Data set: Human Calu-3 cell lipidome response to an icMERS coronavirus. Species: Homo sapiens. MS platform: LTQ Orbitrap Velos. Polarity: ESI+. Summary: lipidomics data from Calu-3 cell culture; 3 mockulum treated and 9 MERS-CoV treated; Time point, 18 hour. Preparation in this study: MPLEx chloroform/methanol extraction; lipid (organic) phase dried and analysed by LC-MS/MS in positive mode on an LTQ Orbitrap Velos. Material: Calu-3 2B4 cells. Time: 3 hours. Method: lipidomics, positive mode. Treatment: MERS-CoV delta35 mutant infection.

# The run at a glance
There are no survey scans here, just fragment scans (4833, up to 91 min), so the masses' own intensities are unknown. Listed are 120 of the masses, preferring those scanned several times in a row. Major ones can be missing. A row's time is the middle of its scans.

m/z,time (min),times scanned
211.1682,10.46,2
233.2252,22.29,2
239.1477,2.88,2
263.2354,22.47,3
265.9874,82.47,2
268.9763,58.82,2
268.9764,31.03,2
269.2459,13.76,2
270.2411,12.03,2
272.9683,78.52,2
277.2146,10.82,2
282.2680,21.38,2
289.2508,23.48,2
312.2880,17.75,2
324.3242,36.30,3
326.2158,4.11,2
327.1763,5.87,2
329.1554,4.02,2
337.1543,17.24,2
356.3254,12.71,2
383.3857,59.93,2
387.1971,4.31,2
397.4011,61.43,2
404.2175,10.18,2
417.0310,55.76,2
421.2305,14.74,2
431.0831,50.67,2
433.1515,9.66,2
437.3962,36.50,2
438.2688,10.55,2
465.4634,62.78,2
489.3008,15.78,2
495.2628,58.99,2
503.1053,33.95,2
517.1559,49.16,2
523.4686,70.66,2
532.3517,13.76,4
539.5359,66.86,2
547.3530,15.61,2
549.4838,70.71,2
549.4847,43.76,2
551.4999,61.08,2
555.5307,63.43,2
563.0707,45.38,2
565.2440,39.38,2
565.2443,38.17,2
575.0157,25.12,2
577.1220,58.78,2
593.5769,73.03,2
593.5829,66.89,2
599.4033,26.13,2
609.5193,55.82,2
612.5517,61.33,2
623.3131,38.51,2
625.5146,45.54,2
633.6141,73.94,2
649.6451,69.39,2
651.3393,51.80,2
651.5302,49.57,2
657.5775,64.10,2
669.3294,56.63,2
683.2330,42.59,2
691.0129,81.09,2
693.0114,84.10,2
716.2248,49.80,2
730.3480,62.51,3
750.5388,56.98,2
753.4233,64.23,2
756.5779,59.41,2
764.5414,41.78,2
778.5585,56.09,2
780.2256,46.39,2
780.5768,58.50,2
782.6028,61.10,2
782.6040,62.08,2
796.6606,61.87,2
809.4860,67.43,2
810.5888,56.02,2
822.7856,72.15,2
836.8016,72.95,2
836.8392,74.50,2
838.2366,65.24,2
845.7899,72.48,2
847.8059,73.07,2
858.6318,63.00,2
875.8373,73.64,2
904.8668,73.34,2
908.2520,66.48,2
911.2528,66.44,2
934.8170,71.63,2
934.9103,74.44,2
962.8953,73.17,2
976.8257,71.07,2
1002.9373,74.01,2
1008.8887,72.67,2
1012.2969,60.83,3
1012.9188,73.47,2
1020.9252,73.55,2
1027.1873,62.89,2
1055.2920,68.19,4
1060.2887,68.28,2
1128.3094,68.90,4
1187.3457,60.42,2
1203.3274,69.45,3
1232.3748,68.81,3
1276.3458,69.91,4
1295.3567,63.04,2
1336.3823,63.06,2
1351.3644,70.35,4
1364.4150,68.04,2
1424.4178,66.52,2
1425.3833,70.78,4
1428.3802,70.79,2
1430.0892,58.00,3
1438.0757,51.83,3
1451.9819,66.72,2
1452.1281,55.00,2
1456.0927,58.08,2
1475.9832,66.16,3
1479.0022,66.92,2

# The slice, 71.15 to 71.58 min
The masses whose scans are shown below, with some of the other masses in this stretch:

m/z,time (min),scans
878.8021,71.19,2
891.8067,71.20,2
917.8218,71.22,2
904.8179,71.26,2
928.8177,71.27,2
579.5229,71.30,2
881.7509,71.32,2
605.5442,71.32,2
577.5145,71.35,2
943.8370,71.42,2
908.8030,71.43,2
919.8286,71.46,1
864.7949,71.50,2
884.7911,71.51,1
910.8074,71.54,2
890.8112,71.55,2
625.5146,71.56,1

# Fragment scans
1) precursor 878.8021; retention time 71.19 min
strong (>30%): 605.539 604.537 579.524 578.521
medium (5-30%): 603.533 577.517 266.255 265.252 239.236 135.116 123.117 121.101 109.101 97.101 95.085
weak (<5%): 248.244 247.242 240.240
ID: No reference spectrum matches. Formula: undetermined. Small ions: 135.116 C10H15+, 123.117 C9H15+, 121.101 C9H13+, 109.101 C8H13+, 97.101 C7H13+, 95.085 C7H11+.

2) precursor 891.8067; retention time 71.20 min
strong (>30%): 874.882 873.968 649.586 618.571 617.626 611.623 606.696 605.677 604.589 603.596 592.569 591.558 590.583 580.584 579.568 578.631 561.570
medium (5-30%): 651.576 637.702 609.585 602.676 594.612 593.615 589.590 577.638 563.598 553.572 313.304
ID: Best ion formula, uncertain: C55H107N2O6+. Another ion of the same compound would help confirm this.

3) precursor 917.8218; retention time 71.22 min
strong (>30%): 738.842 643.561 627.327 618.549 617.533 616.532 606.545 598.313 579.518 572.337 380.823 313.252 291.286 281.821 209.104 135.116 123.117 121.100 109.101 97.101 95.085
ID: Best ion formula, uncertain: C57H109N2O6+. This scan alone may not settle the call.
Possible structures for C57H105NO6 [M+NH4]+ (probability):
  [3-amino-2,3-di(octadec-9-enoyloxy)propyl] octadec-9-enoate, CCCCCCCCC=CCCCCCCCC(=O)OCC(OC(=O)CCCCCCCC=CCCCCCCCC)C(N)OC(=O)CCCCCCCC=CCCCCCCCC: 0.16
  other: 0.84
Peaks:
  643.561 C37H75N2O6+
  606.545 C38H72NO4+
  313.252 C22H33O+
  209.104 C11H15NO3+•
  135.116 C10H15+
  123.117 C9H15+
  121.100 C9H13+
  109.101 C8H13+
  97.101 C7H13+
  95.085 C7H11+

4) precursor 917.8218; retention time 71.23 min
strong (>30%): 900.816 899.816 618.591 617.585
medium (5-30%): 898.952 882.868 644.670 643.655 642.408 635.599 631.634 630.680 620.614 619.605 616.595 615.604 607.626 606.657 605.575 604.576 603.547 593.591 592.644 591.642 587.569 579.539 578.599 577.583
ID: Best ion formula, uncertain: C57H109N2O6+. This scan alone may not settle the call.

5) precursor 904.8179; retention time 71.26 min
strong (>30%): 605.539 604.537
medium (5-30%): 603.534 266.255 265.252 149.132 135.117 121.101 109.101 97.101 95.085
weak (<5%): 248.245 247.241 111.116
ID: Best ion formula, uncertain: C57H108NO6+. The selected precursor is its M+2 isotope peak.

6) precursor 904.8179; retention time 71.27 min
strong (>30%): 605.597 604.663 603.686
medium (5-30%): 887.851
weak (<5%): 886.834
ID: Best ion formula, uncertain: C57H108NO6+. The selected precursor is its M+2 isotope peak.

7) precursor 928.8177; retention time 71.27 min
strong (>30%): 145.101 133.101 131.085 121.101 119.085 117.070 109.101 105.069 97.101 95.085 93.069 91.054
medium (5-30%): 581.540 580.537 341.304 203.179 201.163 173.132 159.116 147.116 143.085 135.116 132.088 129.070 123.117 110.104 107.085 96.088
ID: Best ion formula, uncertain: C59H108NO6+.

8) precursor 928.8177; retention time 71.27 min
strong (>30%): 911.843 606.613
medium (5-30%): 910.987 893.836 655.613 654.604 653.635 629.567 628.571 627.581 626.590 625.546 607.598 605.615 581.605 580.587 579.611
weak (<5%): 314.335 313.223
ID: The ion is C59H108NO6+. The selected precursor is its M+2 isotope peak.

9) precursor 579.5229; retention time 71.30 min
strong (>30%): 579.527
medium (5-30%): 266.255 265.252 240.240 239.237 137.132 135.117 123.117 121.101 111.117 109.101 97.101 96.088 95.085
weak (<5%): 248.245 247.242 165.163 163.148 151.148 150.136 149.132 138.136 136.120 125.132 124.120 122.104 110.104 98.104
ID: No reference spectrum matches. Formula: undetermined. Small ions: 165.163 C12H21+, 163.148 C12H19+, 151.148 C11H19+, 149.132 C11H17+, 137.132 C10H17+, 135.117 C10H15+, 125.132 C9H17+, 123.117 C9H15+, 121.101 C9H13+, 111.117 C8H15+, 109.101 C8H13+, 97.101 C7H13+, 95.085 C7H11+.

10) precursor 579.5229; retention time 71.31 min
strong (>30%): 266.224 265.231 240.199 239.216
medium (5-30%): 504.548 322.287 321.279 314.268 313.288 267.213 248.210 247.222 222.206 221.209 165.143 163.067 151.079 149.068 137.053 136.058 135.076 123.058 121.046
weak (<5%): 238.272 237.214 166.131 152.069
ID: Best ion formula, uncertain: C37H69O4+. The selected precursor is its M+2 isotope peak.

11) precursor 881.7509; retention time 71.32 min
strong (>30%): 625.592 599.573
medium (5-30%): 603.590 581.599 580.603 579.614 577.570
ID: Likely formula C55H102O6 ([M+Na]+, ion C55H102NaO6+). Class: Glycerolipids. This scan alone may not settle the call.
Peaks:
  625.592 C43H77O2+
  577.570 C42H73+

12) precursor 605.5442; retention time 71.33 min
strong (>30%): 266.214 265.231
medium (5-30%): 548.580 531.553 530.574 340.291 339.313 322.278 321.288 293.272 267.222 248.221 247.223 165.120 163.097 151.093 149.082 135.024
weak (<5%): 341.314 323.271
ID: The ion is C39H73O4+. This scan alone may not settle the call.

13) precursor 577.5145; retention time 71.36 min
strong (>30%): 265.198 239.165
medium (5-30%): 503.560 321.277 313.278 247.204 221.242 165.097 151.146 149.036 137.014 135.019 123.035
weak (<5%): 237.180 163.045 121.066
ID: Best ion formula, uncertain: C37H69O4+. This scan alone may not settle the call.

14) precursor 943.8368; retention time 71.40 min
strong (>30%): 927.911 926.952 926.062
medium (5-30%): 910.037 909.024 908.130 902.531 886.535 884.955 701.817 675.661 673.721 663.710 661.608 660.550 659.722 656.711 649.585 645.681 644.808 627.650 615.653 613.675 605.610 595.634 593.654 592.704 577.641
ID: Best ion formula, uncertain: C59H111N2O6+. Another ion of the same compound would help confirm this.

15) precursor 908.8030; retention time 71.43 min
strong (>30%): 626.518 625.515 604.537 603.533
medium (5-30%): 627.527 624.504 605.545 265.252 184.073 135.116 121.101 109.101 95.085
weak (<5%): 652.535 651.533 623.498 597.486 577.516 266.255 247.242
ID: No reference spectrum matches. Formula: undetermined. Small ions: 135.116 C10H15+, 121.101 C9H13+, 109.101 C8H13+, 95.085 C7H11+.

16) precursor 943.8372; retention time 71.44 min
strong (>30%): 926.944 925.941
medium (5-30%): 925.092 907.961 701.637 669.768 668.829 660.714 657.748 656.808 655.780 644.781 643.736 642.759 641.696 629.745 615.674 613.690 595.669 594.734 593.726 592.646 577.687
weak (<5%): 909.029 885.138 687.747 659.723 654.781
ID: Best ion formula, uncertain: C59H111N2O6+. Another ion of the same compound would help confirm this.

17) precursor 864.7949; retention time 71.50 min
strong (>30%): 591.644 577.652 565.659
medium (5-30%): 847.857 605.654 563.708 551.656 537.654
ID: Best ion formula, uncertain: C54H106NO6+. This scan alone may not settle the call.
Peaks:
  591.644 C41H83O+

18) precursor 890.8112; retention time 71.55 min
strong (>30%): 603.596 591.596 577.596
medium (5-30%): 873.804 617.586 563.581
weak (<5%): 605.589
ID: Best ion formula, uncertain: C56H108NO6+. This scan alone may not settle the call.

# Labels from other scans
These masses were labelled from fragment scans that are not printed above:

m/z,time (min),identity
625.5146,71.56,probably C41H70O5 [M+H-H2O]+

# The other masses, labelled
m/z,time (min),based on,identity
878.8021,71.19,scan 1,unknown
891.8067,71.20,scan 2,tentatively C55H107N2O6+
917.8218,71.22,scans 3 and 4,tentatively C57H109N2O6+
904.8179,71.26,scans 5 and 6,perhaps an isotope peak of C57H108NO6+
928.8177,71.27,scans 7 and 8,perhaps an isotope peak of C59H108NO6+
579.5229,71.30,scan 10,perhaps an isotope peak of C37H69O4+
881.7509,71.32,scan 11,probably C55H102O6 [M+Na]+
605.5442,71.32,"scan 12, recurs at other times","probably C39H73O4+ (perhaps background, or a peak's tail)"
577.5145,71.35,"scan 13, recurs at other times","tentatively C37H69O4+ (perhaps background, or a peak's tail)"
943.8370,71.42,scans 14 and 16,tentatively C59H111N2O6+
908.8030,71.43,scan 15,unknown
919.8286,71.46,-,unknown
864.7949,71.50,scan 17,tentatively C54H106NO6+
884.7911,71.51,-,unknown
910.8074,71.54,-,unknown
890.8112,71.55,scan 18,tentatively C56H108NO6+